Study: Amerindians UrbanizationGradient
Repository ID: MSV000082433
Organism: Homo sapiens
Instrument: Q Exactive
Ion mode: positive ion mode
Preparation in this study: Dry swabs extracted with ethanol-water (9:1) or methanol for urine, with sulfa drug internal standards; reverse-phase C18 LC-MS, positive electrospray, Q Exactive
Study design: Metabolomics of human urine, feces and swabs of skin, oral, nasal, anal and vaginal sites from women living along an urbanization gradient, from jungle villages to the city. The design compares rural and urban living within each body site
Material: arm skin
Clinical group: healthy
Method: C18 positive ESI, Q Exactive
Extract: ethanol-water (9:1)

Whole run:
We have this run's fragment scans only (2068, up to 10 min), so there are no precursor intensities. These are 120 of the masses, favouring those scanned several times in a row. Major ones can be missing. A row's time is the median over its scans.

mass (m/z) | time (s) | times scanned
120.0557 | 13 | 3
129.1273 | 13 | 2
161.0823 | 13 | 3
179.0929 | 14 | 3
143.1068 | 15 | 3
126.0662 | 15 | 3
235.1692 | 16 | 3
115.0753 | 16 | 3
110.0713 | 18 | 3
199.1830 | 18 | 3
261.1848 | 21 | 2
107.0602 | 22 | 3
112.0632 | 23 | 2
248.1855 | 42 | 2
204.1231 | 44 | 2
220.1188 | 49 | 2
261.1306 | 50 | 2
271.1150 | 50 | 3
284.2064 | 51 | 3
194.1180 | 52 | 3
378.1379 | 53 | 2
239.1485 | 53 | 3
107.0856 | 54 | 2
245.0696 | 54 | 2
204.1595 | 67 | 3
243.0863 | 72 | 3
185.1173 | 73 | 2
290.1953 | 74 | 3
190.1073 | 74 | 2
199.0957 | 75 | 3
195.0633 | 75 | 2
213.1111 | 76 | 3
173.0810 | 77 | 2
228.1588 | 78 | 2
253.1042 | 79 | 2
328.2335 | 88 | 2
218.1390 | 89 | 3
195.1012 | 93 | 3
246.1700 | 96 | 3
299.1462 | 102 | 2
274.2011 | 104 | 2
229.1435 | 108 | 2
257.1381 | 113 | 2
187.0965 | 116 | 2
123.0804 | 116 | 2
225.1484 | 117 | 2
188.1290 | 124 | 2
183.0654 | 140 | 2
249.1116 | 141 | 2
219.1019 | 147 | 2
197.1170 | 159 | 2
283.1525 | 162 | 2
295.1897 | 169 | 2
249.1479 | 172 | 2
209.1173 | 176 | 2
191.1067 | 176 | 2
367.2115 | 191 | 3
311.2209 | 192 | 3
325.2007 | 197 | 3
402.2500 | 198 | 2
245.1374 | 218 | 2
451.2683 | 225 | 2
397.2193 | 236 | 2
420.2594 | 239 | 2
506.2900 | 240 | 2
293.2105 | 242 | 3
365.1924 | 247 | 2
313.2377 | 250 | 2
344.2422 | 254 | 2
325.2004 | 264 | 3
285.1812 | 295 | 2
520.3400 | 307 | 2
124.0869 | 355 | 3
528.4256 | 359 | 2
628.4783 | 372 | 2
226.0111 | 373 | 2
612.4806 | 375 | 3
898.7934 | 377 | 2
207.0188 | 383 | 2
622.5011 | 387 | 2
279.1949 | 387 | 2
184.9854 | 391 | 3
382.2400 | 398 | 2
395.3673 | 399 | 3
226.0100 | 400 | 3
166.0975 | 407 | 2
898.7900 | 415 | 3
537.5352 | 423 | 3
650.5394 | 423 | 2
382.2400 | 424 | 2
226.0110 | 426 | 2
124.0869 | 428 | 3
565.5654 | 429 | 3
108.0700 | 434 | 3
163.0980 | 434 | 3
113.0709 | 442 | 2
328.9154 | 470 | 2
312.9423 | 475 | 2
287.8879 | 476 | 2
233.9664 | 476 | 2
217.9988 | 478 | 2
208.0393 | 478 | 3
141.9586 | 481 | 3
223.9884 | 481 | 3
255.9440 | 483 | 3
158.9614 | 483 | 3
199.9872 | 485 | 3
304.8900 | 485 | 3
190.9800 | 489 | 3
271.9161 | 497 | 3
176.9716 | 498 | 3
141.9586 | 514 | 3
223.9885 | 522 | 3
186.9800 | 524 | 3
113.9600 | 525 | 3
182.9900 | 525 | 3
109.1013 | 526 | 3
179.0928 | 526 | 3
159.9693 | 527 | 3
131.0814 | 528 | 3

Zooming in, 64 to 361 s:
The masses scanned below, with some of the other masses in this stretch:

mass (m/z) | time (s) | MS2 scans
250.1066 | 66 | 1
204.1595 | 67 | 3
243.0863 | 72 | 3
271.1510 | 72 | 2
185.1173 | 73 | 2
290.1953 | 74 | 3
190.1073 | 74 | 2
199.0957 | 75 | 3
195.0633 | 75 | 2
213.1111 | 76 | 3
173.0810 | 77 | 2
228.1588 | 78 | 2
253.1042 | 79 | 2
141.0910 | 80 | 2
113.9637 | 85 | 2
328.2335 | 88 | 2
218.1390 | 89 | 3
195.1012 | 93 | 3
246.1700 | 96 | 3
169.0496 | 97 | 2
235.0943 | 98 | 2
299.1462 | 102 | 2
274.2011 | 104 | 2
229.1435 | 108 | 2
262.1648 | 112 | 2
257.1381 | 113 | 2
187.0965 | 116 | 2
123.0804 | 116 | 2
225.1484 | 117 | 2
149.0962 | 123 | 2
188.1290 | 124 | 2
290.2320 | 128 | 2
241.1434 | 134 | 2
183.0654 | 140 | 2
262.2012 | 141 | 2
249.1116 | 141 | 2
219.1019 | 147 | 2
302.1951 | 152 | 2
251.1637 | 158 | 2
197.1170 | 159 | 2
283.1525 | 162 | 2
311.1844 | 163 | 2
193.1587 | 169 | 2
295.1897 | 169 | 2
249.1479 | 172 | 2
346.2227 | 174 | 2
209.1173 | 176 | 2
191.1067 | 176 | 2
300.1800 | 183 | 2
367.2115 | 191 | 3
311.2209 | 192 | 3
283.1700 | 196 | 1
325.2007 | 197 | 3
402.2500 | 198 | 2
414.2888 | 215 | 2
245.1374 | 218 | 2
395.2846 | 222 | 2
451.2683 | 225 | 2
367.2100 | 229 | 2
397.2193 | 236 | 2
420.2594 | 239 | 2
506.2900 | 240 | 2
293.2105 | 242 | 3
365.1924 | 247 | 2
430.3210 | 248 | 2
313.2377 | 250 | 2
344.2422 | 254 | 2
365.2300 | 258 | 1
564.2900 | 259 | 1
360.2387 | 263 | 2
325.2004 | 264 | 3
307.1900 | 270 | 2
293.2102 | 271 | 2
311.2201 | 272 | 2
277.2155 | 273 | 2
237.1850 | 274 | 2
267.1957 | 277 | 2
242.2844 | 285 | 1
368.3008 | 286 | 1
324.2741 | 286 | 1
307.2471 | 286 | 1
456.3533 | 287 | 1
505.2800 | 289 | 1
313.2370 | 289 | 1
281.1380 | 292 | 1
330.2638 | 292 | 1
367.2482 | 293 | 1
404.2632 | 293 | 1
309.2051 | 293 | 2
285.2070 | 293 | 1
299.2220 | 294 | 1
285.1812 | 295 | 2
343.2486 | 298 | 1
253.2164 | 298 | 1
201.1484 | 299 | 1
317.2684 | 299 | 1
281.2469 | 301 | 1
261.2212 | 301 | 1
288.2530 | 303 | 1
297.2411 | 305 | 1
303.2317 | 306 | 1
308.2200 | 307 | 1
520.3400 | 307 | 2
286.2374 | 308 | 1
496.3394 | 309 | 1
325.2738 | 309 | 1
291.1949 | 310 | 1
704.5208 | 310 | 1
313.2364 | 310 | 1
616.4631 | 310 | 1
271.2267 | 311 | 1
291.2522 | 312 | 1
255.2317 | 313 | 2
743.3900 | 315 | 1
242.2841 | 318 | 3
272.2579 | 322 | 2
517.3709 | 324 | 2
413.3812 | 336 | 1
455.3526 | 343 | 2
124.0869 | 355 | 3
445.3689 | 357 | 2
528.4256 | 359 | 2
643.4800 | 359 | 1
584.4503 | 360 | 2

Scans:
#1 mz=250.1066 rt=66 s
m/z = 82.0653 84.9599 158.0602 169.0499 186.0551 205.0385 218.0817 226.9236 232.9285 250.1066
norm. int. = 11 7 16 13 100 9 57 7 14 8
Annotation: Likely formula C13H15NO4 ([M+H]+, ion C13H16NO4+). Estimated probability 0.84.
Annotated peaks: 82.0653: C5H8N+ loss of C8H8O4 | 158.0602: C10H8NO+ loss of C3H8O3 | 169.0499: C8H9O4+ loss of C5H7N | 186.0551: C11H8NO2+ | 218.0817: C12H12NO3+ loss of CH4O | 250.1066: C13H16NO4+ precursor

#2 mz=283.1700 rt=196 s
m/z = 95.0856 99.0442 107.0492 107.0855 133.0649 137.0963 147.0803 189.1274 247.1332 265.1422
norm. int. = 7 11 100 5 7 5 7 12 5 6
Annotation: Likely formula C19H22O2 ([M+H]+, ion C19H23O2+). Estimated probability 0.75.
Annotated peaks: 95.0856: C7H11+ loss of C12H12O2 | 99.0442: C5H7O2+ loss of C14H16 | 107.0492: C7H7O+ loss of C12H16O | 107.0855: C8H11+ loss of C11H12O2 | 133.0649: C9H9O+ loss of C10H14O | 137.0963: C9H13O+ loss of C10H10O | 147.0803: C10H11O+ loss of C9H12O | 189.1274: C13H17O+ loss of C6H6O

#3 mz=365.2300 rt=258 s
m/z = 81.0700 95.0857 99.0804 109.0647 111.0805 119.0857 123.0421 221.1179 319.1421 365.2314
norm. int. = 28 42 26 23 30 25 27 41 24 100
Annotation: Likely formula C21H32O5 ([M+H]+, ion C21H33O5+). A better scan would help confirm this. Estimated probability 0.83.
Annotated peaks: 81.0700: C6H9+ | 95.0857: C7H11+ | 99.0804: C6H11O+ | 109.0647: C7H9O+ | 111.0805: C7H11O+ | 119.0857: C9H11+ | 221.1179: C13H17O3+ loss of C8H16O2 | 365.2314: C21H33O5+ precursor
Candidates for C21H32O5 [M+H]+, with the chance of each: CC(C)=CCC(O)C1(O)C(O)=C(C(=O)CC(C)C)C(=O)C1CC=C(C)C (0.20) | CCC(C)C(=O)C1=C(O)C(O)(C(O)CC=C(C)C)C(CC=C(C)C)C1=O (0.10) | CC(C)=CCC1=C(O)C(O)(CCC(C)C)C(=O)C(C(=O)CC(C)C)=C1O (0.03) | not listed (0.67)

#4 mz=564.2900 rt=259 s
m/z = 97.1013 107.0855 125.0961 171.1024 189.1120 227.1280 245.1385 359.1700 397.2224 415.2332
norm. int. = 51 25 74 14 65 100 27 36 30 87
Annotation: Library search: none. Formula: undetermined. Small ions: 171.1024 C9H15O3+, 107.0855 C8H11+, 97.1013 C7H13+.

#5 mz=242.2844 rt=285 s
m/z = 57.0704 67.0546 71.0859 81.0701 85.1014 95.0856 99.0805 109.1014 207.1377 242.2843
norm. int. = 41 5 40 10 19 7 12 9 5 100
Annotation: Ion formula C16H36N+; adduct and structure open. Estimated probability 1.00.
Annotated peaks: 57.0704: C4H9+ loss of C12H27N | 71.0859: C5H11+ loss of C11H25N | 85.1014: C6H13+ loss of C10H23N | 242.2843: C16H36N+ precursor

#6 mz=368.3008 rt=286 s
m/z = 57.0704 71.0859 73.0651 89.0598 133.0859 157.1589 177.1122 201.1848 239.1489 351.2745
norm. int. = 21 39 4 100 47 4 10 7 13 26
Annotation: Likely formula C18H38O6 ([M+NH4]+, ion C18H42NO6+). Estimated probability 1.00. Likely class: Organooxygen compounds.
Annotated peaks: 57.0704: C4H9+ | 71.0859: C5H11+ | 73.0651: C4H9O+ | 89.0598: C4H9O2+ | 157.1589: C10H21O+ | 177.1122: C8H17O4+ | 201.1848: C12H25O2+ | 239.1489: C10H23O6+ loss of C8H19N | 351.2745: C18H39O6+ loss of NH3
Candidates for C18H38O6 [M+NH4]+, with the chance of each: 3,6,9,12,15-Pentaoxatricosan-1-ol, CCCCCCCCOCCOCCOCCOCCOCCO (0.29) | CCC(C)CCCCOCCOCCOCCOCCOCCO (0.11) | not listed (0.60)

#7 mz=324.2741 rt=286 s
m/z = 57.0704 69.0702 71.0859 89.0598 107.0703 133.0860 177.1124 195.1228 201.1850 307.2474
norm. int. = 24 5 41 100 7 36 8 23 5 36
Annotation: [M+NH4]+ of C16H34O5; best candidate, uncertain: CCCCCCCCOCCOCCOCCOCCO. Estimated probability 0.65. Likely class: Organooxygen compounds.
Annotated peaks: 57.0704: C4H9+ | 69.0702: C5H9+ | 71.0859: C5H11+ | 89.0598: C4H9O2+ | 107.0703: C4H11O3+ | 177.1124: C8H17O4+ | 195.1228: C8H19O5+ loss of C8H19N | 307.2474: C16H35O5+ loss of NH3
Candidates for C16H34O5 [M+NH4]+, with the chance of each: CCCCCCCCOCCOCCOCCOCCO (0.65) | not listed (0.35)

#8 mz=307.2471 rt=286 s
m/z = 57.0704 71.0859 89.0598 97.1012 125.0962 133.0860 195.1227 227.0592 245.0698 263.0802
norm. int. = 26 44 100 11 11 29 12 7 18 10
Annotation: Comes out with scan 7, and together they fit one molecule, C16H34O5, as [M+NH4]+ there and [M+H]+ here. So this ion is probably C16H35O5+.
Annotated peaks: 57.0704: C4H9+ | 71.0859: C5H11+ | 89.0598: C4H9O2+ | 97.1012: C7H13+ | 195.1227: C8H19O5+ loss of C8H16

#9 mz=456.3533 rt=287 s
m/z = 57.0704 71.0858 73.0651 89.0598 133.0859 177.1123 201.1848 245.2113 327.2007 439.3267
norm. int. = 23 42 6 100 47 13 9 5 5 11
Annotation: Likely formula C22H46O8 ([M+NH4]+, ion C22H50NO8+). Estimated probability 0.98. Likely class: Organooxygen compounds.
Annotated peaks: 57.0704: C4H9+ | 71.0858: C5H11+ | 73.0651: C4H9O+ | 89.0598: C4H9O2+ | 177.1123: C8H17O4+ | 201.1848: C12H25O2+ | 245.2113: C14H29O3+ | 327.2007: C14H31O8+ loss of C8H19N | 439.3267: C22H47O8+ loss of NH3
Candidates for C22H46O8 [M+NH4]+, with the chance of each: CCCCCCCCOCCOCCOCCOCCOCCOCCOCCO (0.47) | CCCCC(CC)COCCOCCOCCOCCOCCOCCOCCO (0.09) | not listed (0.44)

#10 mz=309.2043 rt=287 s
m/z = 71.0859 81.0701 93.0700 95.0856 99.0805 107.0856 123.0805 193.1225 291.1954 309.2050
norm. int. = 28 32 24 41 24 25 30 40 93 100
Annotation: Ion formula C18H29O4+; adduct and structure open. Estimated probability 1.00.
Annotated peaks: 71.0859: C5H11+ | 81.0701: C6H9+ | 93.0700: C7H9+ | 95.0856: C7H11+ | 99.0805: C6H11O+ | 107.0856: C8H11+ | 193.1225: C12H17O2+ loss of C6H12O2 | 291.1954: C18H27O3+ loss of H2O | 309.2050: C18H29O4+ precursor

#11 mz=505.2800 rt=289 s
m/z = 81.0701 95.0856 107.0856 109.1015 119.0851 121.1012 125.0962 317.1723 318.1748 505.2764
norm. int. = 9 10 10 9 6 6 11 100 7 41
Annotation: Likely formula C26H42O8 ([M+Na]+, ion C26H42NaO8+). Estimated probability 0.94.
Annotated peaks: 81.0701: C6H9+ | 95.0856: C7H11+ | 107.0856: C8H11+ | 109.1015: C8H13+ | 119.0851: C9H11+ | 317.1723: C17H26NaO4+ loss of C9H16O4 | 505.2764: C26H42NaO8+ precursor

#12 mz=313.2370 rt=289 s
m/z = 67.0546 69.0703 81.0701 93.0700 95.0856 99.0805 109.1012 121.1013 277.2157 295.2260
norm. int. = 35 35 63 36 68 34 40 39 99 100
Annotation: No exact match. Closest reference: FA 18:2;O3 ([M+H-H2O]+ 311.2217), shifted by +2.0157 (+H2). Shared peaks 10, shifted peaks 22. That gives C18H33O4+. The scaffold is a hypothesis.
Annotated peaks: 67.0546: C5H7+ | 69.0703: C5H9+ | 81.0701: C6H9+ | 93.0700: C7H9+ | 95.0856: C7H11+ | 99.0805: C6H11O+ | 109.1012: C8H13+ | 277.2157: C18H29O2+ loss of 2 H2O | 295.2260: C18H31O3+ loss of H2O

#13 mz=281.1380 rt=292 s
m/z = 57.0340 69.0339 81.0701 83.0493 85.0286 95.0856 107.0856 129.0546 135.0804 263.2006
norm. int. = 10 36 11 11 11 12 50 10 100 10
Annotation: Ion formula C15H21O5+; adduct and structure open. Estimated probability 1.00.
Annotated peaks: 57.0340: C3H5O+ | 69.0339: C4H5O+ | 81.0701: C6H9+ | 83.0493: C5H7O+ loss of C10H14O4 | 85.0286: C4H5O2+ loss of C11H16O3 | 95.0856: C7H11+ loss of C8H10O5 | 107.0856: C8H11+ loss of C7H10O5 | 129.0546: C6H9O3+ loss of C9H12O2
Candidates for C15H22O6 [M+H-H2O]+, with the chance of each: Cc1ccc(C2OC(CO)C(O)C(C(O)CO)O2)cc1C (0.27) | Cc1ccc(C2OCC(O)C(C(O)C(O)CO)O2)cc1C (0.09) | Cc1ccc(C2OCC(O)C(C(O)C(O)CO)O2)c(C)c1 (0.07) | not listed (0.57)

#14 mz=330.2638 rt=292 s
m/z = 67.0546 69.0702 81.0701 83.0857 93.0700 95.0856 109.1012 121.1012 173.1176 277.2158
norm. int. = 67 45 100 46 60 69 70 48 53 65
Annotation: Likely formula C18H32O4 ([M+NH4]+, ion C18H36NO4+). Estimated probability 0.99.
Annotated peaks: 67.0546: C5H7+ | 69.0702: C5H9+ | 81.0701: C6H9+ | 83.0857: C6H11+ | 93.0700: C7H9+ | 95.0856: C7H11+ | 109.1012: C8H13+ | 173.1176: C9H17O3+ loss of C9H19NO | 277.2158: C18H29O2+ loss of 2 H2O + NH3

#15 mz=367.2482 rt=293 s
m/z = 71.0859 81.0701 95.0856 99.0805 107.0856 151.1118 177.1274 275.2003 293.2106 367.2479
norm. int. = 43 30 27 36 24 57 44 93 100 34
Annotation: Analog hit: FA 18:2;O3 | [M+H-H2O]+ | delta +56.0262 | +C3H4O. (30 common, 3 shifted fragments) Ion formula C21H35O5+. The formula is firmer than the structure.
Annotated peaks: 81.0701: C6H9+ | 95.0856: C7H11+ | 107.0856: C8H11+ | 151.1118: C10H15O+ | 177.1274: C12H17O+ loss of C9H18O4 | 275.2003: C18H27O2+ loss of C3H8O3 | 293.2106: C18H29O3+ loss of C3H6O2 | 367.2479: C21H35O5+ precursor

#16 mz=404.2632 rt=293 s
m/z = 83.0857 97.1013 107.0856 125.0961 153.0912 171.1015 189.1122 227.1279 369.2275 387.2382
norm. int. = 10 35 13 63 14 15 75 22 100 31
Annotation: Likely formula C20H34O7 ([M+NH4]+, ion C20H38NO7+). Estimated probability 0.96.
Annotated peaks: 83.0857: C6H11+ | 97.1013: C7H13+ | 107.0856: C8H11+ | 153.0912: C9H13O2+ | 171.1015: C9H15O3+ | 189.1122: C9H17O4+ | 227.1279: C12H19O4+ loss of C8H19NO3 | 369.2275: C20H33O6+ loss of H2O + NH3 | 387.2382: C20H35O7+ loss of NH3

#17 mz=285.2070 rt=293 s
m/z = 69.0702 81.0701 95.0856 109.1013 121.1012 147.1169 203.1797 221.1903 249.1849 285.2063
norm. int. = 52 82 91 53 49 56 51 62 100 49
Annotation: Ion formula C16H29O4+; adduct and structure open. Estimated probability 1.00.
Annotated peaks: 69.0702: C5H9+ | 81.0701: C6H9+ | 95.0856: C7H11+ loss of C9H18O4 | 109.1013: C8H13+ loss of C8H16O4 | 147.1169: C11H15+ | 203.1797: C15H23+ | 221.1903: C15H25O+ loss of CH2O2 + H2O | 249.1849: C16H25O2+ loss of 2 H2O | 285.2063: C16H29O4+ precursor

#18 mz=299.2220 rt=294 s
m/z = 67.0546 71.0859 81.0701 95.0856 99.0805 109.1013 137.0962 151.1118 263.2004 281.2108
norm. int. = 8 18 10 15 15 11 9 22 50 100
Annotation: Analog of FA 18:2;O; mass difference +1.9793, +O -CH2. (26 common, 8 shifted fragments) Formula C17H30O4, [M+H]+. The formula is firmer than the structure.
Annotated peaks: 67.0546: C5H7+ | 71.0859: C5H11+ | 81.0701: C6H9+ | 95.0856: C7H11+ | 99.0805: C6H11O+ | 109.1013: C8H13+ loss of C9H18O4 | 137.0962: C9H13O+ loss of C8H18O3 | 151.1118: C10H15O+ loss of C7H16O3 | 263.2004: C17H27O2+ loss of 2 H2O | 281.2108: C17H29O3+ loss of H2O

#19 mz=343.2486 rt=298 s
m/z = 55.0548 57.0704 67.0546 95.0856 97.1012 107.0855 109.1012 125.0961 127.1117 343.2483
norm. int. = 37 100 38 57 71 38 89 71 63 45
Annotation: Ion formula C19H35O5+; adduct and structure open. Estimated probability 1.00.
Annotated peaks: 55.0548: C4H7+ | 57.0704: C4H9+ | 67.0546: C5H7+ | 95.0856: C7H11+ | 97.1012: C7H13+ | 107.0855: C8H11+ | 109.1012: C8H13+ | 127.1117: C8H15O+ | 343.2483: C19H35O5+ precursor

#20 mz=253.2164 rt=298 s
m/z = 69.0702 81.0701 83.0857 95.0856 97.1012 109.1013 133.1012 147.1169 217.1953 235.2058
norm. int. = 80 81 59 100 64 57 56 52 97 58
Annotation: Ion formula C16H29O2+; adduct and structure open. Estimated probability 1.00. Likely class: Fatty Acyls.
Annotated peaks: 69.0702: C5H9+ loss of C11H20O2 | 81.0701: C6H9+ loss of C10H20O2 | 83.0857: C6H11+ loss of C10H18O2 | 95.0856: C7H11+ loss of C9H18O2 | 97.1012: C7H13+ loss of C9H16O2 | 109.1013: C8H13+ loss of C8H16O2 | 217.1953: C16H25+ loss of 2 H2O | 235.2058: C16H27O+ loss of H2O

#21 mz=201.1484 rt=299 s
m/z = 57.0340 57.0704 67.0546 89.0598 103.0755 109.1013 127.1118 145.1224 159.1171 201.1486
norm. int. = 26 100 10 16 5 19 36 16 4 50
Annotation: Ion formula C11H21O3+; adduct and structure open. Estimated probability 1.00.
Annotated peaks: 57.0340: C3H5O+ loss of C8H16O2 | 57.0704: C4H9+ loss of C7H12O3 | 67.0546: C5H7+ loss of C6H14O3 | 103.0755: C5H11O2+ loss of C6H10O | 109.1013: C8H13+ loss of C3H8O3 | 127.1118: C8H15O+ loss of C3H6O2 | 145.1224: C8H17O2+ loss of C3H4O | 201.1486: C11H21O3+ precursor

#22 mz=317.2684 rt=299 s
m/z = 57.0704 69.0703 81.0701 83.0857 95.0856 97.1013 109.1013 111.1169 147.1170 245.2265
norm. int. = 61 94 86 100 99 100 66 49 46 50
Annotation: Likely 9,10-Dihydroxystearic acid, CCCCCCCCC(O)C(O)CCCCCCCC(=O)O or a close isomer (C18H36O4, [M+H]+). Estimated probability 0.83. Likely class: Fatty Acyls.
Annotated peaks: 57.0704: C4H9+ | 69.0703: C5H9+ | 81.0701: C6H9+ | 83.0857: C6H11+ | 95.0856: C7H11+ | 97.1013: C7H13+ | 109.1013: C8H13+ | 111.1169: C8H15+ | 147.1170: C11H15+ | 245.2265: C18H29+

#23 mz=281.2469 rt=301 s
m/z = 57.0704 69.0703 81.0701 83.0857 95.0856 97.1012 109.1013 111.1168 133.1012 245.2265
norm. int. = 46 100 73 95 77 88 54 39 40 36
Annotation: Appears at about the same time as scan 22, and together they fit one molecule, C18H36O4, as [M+H]+ there and [M+H-2H2O]+ here. The ion is then C18H33O2+.
Annotated peaks: 57.0704: C4H9+ | 69.0703: C5H9+ | 81.0701: C6H9+ | 83.0857: C6H11+ loss of C12H22O2 | 95.0856: C7H11+ loss of C11H22O2 | 97.1012: C7H13+ loss of C11H20O2 | 109.1013: C8H13+ loss of C10H20O2 | 111.1168: C8H15+ loss of C10H18O2 | 245.2265: C18H29+ loss of 2 H2O

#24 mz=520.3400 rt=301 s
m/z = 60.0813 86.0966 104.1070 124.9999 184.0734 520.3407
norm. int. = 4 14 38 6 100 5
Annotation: Level 3: LPC 18:2 | C26H50NO7P | [M+H]+. Double-bond position and branching are not determined.
Annotated peaks: 86.0966: C5H12N+ | 104.1070: C5H14NO+ | 124.9999: C2H6O4P+ | 184.0734: C5H15NO4P+ | 520.3407: C26H51NO7P+ precursor

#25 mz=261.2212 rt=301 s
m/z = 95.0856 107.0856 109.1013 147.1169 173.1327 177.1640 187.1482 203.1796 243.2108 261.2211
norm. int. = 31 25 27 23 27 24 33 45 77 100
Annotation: Ion formula C18H29O+; adduct and structure open. Estimated probability 1.00.
Annotated peaks: 95.0856: C7H11+ loss of C11H18O | 107.0856: C8H11+ loss of C10H18O | 109.1013: C8H13+ loss of C10H16O | 147.1169: C11H15+ loss of C7H14O | 173.1327: C13H17+ loss of C5H12O | 177.1640: C13H21+ loss of C5H8O | 187.1482: C14H19+ loss of C4H10O | 203.1796: C15H23+ loss of C3H6O | 243.2108: C18H27+ loss of H2O | 261.2211: C18H29O+ precursor

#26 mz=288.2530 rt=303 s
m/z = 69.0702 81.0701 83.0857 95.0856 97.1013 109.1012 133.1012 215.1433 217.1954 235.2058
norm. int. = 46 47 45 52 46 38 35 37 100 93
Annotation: Level 3: related to the [M+NH4]+ ion of Neodihydroprotolichesterinic acid, CC1C(=O)OC(CCCCCCCCCC(C)(C)C)C1C(=O)O, with -C3H4O (-56.0262 Da). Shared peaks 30, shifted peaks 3. That gives C16H30O3 ([M+NH4]+). Treat the relationship as a lead only.
Annotated peaks: 69.0702: C5H9+ | 81.0701: C6H9+ | 83.0857: C6H11+ | 95.0856: C7H11+ | 97.1013: C7H13+ loss of C9H21NO3 | 109.1012: C8H13+ | 217.1954: C16H25+ | 235.2058: C16H27O+ loss of 2 H2O + NH3

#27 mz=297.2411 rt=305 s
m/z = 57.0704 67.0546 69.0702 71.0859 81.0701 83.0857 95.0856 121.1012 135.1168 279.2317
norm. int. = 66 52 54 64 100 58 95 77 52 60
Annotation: Ion formula C18H33O3+; adduct and structure open. Estimated probability 1.00.
Annotated peaks: 57.0704: C4H9+ | 67.0546: C5H7+ | 69.0702: C5H9+ | 71.0859: C5H11+ | 81.0701: C6H9+ | 83.0857: C6H11+ | 95.0856: C7H11+ | 135.1168: C10H15+ loss of C8H18O3 | 279.2317: C18H31O2+ loss of H2O

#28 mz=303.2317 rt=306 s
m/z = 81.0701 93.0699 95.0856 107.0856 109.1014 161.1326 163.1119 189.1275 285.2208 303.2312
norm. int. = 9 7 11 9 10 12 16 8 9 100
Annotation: Ion formula C20H31O2+; adduct and structure open. Estimated probability 0.98.
Annotated peaks: 81.0701: C6H9+ | 93.0699: C7H9+ | 95.0856: C7H11+ | 107.0856: C8H11+ loss of C12H20O2 | 109.1014: C8H13+ loss of C12H18O2 | 161.1326: C12H17+ loss of C8H14O2 | 163.1119: C11H15O+ loss of C9H16O | 189.1275: C13H17O+ loss of C7H14O | 285.2208: C20H29O+ loss of H2O | 303.2312: C20H31O2+ precursor

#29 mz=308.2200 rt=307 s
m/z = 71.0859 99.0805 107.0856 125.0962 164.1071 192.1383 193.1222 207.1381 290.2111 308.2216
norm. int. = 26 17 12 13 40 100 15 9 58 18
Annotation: Ion formula C18H30NO3+; adduct and structure open. Estimated probability 0.99.
Annotated peaks: 71.0859: C5H11+ | 99.0805: C6H11O+ | 107.0856: C8H11+ | 164.1071: C10H14NO+ loss of C8H16O2 | 192.1383: C12H18NO+ loss of C6H12O2 | 193.1222: C12H17O2+ loss of C6H13NO | 207.1381: C13H19O2+ loss of C5H11NO | 290.2111: C18H28NO2+ loss of H2O | 308.2216: C18H30NO3+ precursor

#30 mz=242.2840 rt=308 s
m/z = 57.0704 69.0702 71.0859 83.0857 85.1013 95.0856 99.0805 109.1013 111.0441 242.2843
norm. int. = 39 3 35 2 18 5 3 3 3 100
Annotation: Ion formula C16H36N+; adduct and structure open. Estimated probability 1.00. Likely class: Organonitrogen compounds.
Annotated peaks: 57.0704: C4H9+ loss of C12H27N | 69.0702: C5H9+ | 71.0859: C5H11+ loss of C11H25N | 83.0857: C6H11+ | 85.1013: C6H13+ loss of C10H23N | 242.2843: C16H36N+ precursor

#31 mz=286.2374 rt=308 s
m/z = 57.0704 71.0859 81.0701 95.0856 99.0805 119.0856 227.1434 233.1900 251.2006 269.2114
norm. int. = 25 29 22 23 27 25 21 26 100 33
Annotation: Likely formula C16H28O3 ([M+NH4]+, ion C16H32NO3+). Estimated probability 0.92.
Annotated peaks: 57.0704: C4H9+ | 71.0859: C5H11+ | 81.0701: C6H9+ | 95.0856: C7H11+ loss of C9H21NO3 | 99.0805: C6H11O+ loss of C10H21NO2 | 119.0856: C9H11+ | 233.1900: C16H25O+ loss of 2 H2O + NH3 | 251.2006: C16H27O2+ loss of H2O + NH3 | 269.2114: C16H29O3+ loss of NH3

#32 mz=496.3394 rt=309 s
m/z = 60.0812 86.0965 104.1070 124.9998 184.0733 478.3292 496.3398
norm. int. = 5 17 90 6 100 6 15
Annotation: lysophosphatidylcholine; LPC 16:0; C24H50NO7P; [M+H]+. Branching and the place of the chain on the backbone are not determined.
Annotated peaks: 60.0812: C3H10N+ | 86.0965: C5H12N+ | 104.1070: C5H14NO+ | 124.9998: C2H6O4P+ | 184.0733: C5H15NO4P+ | 478.3292: C24H49NO6P+ loss of H2O | 496.3398: C24H51NO7P+ precursor

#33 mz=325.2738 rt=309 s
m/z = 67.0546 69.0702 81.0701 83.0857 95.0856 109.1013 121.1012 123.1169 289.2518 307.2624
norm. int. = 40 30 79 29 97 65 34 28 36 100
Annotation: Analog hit: FA 16:1 | [M+H-H2O]+ | delta +88.0524 | +C4H8O2. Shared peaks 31, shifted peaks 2. Ion formula C20H37O3+. The scaffold is a hypothesis.
Annotated peaks: 67.0546: C5H7+ | 69.0702: C5H9+ | 81.0701: C6H9+ | 83.0857: C6H11+ | 95.0856: C7H11+ | 109.1013: C8H13+ | 123.1169: C9H15+ | 307.2624: C20H35O2+ loss of H2O

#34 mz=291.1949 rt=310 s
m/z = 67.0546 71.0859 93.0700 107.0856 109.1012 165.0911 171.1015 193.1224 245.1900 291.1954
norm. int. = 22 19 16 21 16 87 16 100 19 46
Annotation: Elutes with scan 31, and together they fit one molecule, C16H28O3, as [M+NH4]+ there and [M+Na]+ here. Going by this scan only: Ion formula C18H27O3+; adduct and structure open. Estimated probability 0.98.
Annotated peaks: 67.0546: C5H7+ | 71.0859: C5H11+ | 93.0700: C7H9+ loss of C11H18O3 | 107.0856: C8H11+ loss of C10H16O3 | 109.1012: C8H13+ loss of C10H14O3 | 165.0911: C10H13O2+ loss of C8H14O | 171.1015: C9H15O3+ loss of C9H12 | 193.1224: C12H17O2+ loss of C6H10O | 245.1900: C17H25O+ loss of CH2O2 | 291.1954: C18H27O3+ precursor

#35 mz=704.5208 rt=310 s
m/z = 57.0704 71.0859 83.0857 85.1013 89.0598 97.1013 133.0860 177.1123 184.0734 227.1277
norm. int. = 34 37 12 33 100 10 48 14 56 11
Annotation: PC 30:1, C38H74NO8P, [M+H]+; phosphatidylcholine by its class-specific fragments.
Annotated peaks: 57.0704: C4H9+ | 71.0859: C5H11+ | 83.0857: C6H11+ | 85.1013: C6H13+ | 97.1013: C7H13+ | 184.0734: C5H15NO4P+ | 227.1277: C12H19O4+

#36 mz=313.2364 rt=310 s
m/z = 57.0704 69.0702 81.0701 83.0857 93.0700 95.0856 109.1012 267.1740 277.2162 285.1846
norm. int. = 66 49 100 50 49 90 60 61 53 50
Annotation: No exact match. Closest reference: 8-hydroxy-8-(3-octyloxiran-2-yl)octanoic acid, CCCCCCCCC1OC1C(O)CCCCCCC(=O)O ([M+H-H2O]+ 297.2424), shifted by +15.9949 (+O). 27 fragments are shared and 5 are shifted. Ion formula C18H33O4+. Treat the relationship as a lead only.
Annotated peaks: 57.0704: C4H9+ | 69.0702: C5H9+ | 81.0701: C6H9+ | 83.0857: C6H11+ | 93.0700: C7H9+ | 95.0856: C7H11+ | 109.1012: C8H13+ | 277.2162: C18H29O2+ loss of 2 H2O

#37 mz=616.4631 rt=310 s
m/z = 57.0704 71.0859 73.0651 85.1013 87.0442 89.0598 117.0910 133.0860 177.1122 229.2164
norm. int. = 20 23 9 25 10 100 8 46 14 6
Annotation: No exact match. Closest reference: Polidocanol, CCCCCCCCCCCCOCCOCCOCCOCCOCCOCCOCCOCCOCCO ([M+NH4]+ 600.4681), shifted by +15.9949 (+O). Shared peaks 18, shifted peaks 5. Likely C30H62O11, observed as [M+NH4]+. Reads as an extra oxygen (hydroxylated or oxidized form).
Annotated peaks: 57.0704: C4H9+ | 71.0859: C5H11+ | 73.0651: C4H9O+ | 85.1013: C6H13+ | 87.0442: C4H7O2+ | 89.0598: C4H9O2+ | 117.0910: C6H13O2+ | 177.1122: C8H17O4+ | 229.2164: C14H29O2+

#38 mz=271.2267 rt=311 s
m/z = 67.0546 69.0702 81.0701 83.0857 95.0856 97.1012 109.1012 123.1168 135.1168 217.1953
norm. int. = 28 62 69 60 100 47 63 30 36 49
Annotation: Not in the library, but it fragments like FA 18:2;O offset by -26.0157 = -C2H2. 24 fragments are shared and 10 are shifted. Ion C16H31O3+, neutral C16H30O3. Likely change: C2H2 fewer. The link is tentative.
Annotated peaks: 67.0546: C5H7+ | 69.0702: C5H9+ | 81.0701: C6H9+ loss of C10H22O3 | 83.0857: C6H11+ loss of C10H20O3 | 95.0856: C7H11+ loss of C9H20O3 | 97.1012: C7H13+ loss of C9H18O3 | 109.1012: C8H13+ loss of C8H18O3 | 123.1168: C9H15+ loss of C7H16O3 | 135.1168: C10H15+ | 217.1953: C16H25+ loss of 3 H2O

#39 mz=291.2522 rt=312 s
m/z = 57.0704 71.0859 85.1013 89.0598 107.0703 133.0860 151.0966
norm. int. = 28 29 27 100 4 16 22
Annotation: Tentatively 2-[2-(2-decoxyethoxy)ethoxy]ethanol, CCCCCCCCCCOCCOCCOCCO or a related isomer (C16H34O4, [M+H]+). Estimated probability 0.54. Likely class: Organooxygen compounds.
Annotated peaks: 57.0704: C4H9+ | 71.0859: C5H11+ | 85.1013: C6H13+ | 151.0966: C6H15O4+ loss of C10H20

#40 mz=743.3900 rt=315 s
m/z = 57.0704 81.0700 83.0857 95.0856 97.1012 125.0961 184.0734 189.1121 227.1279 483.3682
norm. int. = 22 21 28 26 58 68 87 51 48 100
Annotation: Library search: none. Formula: undetermined. Small ions: 97.1012 C7H13+, 95.0856 C7H11+, 83.0857 C6H11+, 81.0700 C6H9+, 57.0704 C4H9+.

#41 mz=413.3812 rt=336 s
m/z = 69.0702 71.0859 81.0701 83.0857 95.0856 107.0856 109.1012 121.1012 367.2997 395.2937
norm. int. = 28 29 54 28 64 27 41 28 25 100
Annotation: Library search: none. Formula: undetermined. Small ions: 109.1012 C8H13+, 107.0856 C8H11+, 95.0856 C7H11+, 83.0857 C6H11+, 81.0701 C6H9+, 71.0859 C5H11+, 69.0702 C5H9+.

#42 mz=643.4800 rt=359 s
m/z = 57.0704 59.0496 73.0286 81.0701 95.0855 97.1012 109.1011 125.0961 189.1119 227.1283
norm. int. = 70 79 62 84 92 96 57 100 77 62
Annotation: Likely formula C34H68O9 ([M+Na]+, ion C34H68NaO9+). This ion alone may not settle the call. Estimated probability 0.73.
Annotated peaks: 57.0704: C4H9+ | 59.0496: C3H7O+ | 73.0286: C3H5O2+ | 81.0701: C6H9+ | 95.0855: C7H11+ | 97.1012: C7H13+ | 109.1011: C8H13+ | 189.1119: C9H17O4+ | 227.1283: C12H19O4+

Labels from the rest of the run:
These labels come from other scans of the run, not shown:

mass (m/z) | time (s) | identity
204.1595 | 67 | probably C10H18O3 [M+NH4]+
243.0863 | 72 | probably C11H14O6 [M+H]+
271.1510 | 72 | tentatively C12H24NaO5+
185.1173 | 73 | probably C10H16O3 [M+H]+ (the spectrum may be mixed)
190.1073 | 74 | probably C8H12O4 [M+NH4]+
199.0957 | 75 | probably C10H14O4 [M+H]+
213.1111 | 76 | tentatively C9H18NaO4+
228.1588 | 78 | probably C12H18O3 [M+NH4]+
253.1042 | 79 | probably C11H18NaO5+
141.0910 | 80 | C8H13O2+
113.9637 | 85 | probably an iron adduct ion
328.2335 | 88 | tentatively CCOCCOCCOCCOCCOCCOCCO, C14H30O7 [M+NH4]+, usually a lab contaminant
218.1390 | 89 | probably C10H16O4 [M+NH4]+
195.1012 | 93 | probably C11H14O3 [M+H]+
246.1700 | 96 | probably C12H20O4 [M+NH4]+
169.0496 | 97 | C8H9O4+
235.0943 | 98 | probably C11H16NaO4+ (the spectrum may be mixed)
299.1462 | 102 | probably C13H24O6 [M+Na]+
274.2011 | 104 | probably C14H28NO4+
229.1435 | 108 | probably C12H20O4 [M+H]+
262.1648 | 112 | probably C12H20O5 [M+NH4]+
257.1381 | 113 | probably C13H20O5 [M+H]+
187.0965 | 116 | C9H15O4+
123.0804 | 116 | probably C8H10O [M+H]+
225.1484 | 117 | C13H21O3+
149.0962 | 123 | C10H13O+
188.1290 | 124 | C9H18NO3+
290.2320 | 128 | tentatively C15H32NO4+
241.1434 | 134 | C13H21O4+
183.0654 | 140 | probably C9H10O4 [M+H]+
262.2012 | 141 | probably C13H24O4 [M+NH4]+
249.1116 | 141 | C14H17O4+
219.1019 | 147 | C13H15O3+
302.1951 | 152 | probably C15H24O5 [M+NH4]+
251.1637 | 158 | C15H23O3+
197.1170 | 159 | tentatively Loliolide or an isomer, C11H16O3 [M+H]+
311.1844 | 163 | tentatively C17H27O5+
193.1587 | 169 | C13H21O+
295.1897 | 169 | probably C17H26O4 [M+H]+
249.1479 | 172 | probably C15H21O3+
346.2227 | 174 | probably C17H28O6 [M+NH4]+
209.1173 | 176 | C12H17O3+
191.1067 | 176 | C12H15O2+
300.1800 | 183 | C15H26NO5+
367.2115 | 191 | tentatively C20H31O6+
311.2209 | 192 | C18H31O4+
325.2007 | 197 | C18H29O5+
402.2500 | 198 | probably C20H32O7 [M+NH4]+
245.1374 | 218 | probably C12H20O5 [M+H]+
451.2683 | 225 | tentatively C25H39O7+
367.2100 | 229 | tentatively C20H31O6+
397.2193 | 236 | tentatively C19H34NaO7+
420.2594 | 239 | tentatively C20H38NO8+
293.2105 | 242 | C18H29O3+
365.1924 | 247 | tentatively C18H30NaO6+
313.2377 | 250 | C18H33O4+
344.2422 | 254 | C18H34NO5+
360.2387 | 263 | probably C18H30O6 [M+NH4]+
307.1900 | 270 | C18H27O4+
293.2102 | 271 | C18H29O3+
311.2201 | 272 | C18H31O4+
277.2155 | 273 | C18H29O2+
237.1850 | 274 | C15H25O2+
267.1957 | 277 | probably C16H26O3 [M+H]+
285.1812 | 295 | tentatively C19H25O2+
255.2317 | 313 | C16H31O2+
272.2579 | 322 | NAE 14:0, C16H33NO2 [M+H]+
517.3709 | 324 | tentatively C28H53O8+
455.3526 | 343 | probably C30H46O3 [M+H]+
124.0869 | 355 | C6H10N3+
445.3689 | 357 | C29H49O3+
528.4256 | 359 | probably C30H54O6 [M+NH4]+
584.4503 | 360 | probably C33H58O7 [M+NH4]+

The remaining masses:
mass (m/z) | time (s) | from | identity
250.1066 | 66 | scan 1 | probably C13H15NO4 [M+H]+
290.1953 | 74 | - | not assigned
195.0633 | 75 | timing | probably [M+Na]+ of the molecule that gives 190.1073 (C8H12O4)
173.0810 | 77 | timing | probably [M+H]+ of the molecule that gives 190.1073 (C8H12O4)
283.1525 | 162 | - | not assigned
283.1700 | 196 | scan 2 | probably C19H22O2 [M+H]+
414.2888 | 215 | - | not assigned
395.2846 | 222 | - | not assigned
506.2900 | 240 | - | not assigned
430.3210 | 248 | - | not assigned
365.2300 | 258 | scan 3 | probably C21H32O5 [M+H]+
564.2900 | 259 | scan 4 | not assigned
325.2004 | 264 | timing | probably [M+H-H2O]+ of the molecule that gives 360.2387 (C18H30O6)
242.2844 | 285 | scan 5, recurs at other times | C16H36N+ (perhaps background, or a peak's tail)
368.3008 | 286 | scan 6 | probably C18H38O6 [M+NH4]+, in a PEG-type series, so probably a contaminant
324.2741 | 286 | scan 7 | tentatively CCCCCCCCOCCOCCOCCOCCO, C16H34O5 [M+NH4]+, usually a lab contaminant
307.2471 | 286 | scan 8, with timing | probably [M+H]+ of the molecule that gives 324.2741 (tentatively CCCCCCCCOCCOCCOCCOCCO), usually a lab contaminant
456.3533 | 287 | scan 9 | probably C22H46O8 [M+NH4]+, in a PEG-type series, so probably a contaminant
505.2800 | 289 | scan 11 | probably C26H42O8 [M+Na]+
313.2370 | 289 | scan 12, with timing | probably [M+H]+ of the molecule that gives 330.2638 (C18H32O4)
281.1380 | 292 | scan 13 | C15H21O5+
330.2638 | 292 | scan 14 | probably C18H32O4 [M+NH4]+
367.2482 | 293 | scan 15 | C21H35O5+
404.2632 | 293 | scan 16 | probably C20H34O7 [M+NH4]+
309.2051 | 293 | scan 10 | C18H29O4+
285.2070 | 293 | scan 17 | C16H29O4+
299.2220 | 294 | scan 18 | probably C17H30O4 [M+H]+
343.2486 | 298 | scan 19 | C19H35O5+
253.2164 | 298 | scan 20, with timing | probably [M+H-H2O]+ of the molecule that gives 288.2530 (C16H30O3)
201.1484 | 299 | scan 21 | C11H21O3+
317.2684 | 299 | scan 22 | likely 9,10-Dihydroxystearic acid or an isomer, C18H36O4 [M+H]+
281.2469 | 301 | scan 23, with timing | probably [M+H-2H2O]+ of the molecule that gives 317.2684 (likely 9,10-Dihydroxystearic acid or an isomer)
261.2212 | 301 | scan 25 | C18H29O+
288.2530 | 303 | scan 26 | probably C16H30O3 [M+NH4]+
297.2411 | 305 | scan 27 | C18H33O3+
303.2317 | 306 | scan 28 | C20H31O2+
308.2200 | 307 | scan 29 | C18H30NO3+
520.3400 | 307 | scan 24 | LPC 18:2, C26H50NO7P [M+H]+
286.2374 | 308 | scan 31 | probably C16H28O3 [M+NH4]+
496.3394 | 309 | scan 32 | LPC 16:0, C24H50NO7P [M+H]+
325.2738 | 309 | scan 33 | C20H37O3+
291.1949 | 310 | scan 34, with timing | C18H27O3+, though it may just be [M+Na]+ of the molecule that gives 286.2374 (C16H28O3)
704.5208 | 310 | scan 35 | PC 30:1, C38H74NO8P [M+H]+, though it lies in a PEG-type series
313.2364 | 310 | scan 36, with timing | C18H33O4+, though it may just be [M+Na]+ of the molecule that gives 291.2522 (tentatively 2-[2-(2-decoxyethoxy)ethoxy]ethanol or an isomer), usually a lab contaminant
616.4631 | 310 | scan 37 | probably C30H62O11 [M+NH4]+, in a PEG-type series, so probably a contaminant
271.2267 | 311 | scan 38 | C16H31O3+
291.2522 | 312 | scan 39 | tentatively 2-[2-(2-decoxyethoxy)ethoxy]ethanol or an isomer, C16H34O4 [M+H]+, usually a lab contaminant
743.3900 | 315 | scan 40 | not assigned
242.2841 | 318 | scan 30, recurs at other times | C16H36N+ (perhaps background, or a peak's tail)
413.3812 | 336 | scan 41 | not assigned
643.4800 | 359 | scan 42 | probably C34H68O9 [M+Na]+

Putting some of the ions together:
- At 74 s, 3 masses probably come from one molecule, C8H12O4: 190.1073 [M+NH4]+, 173.0810 [M+H]+ and 195.0633 [M+Na]+.
- At 263 s, 2 masses probably come from one molecule, C18H30O6: 360.2387 [M+NH4]+ and 325.2004 [M+H-H2O]+.
- At 286 s, 2 masses probably come from one molecule, tentatively CCCCCCCCOCCOCCOCCOCCO (C16H34O5), usually a lab contaminant: 324.2741 [M+NH4]+ and 307.2471 [M+H]+.
- At 292 s, 2 masses probably come from one molecule, C18H32O4: 330.2638 [M+NH4]+ and 313.2370 [M+H]+.
- At 299 s, 2 masses probably come from one molecule, likely 9,10-Dihydroxystearic acid or an isomer (C18H36O4): 317.2684 [M+H]+ and 281.2469 [M+H-2H2O]+.
- At 303 s, 2 masses probably come from one molecule, C16H30O3: 288.2530 [M+NH4]+ and 253.2164 [M+H-H2O]+.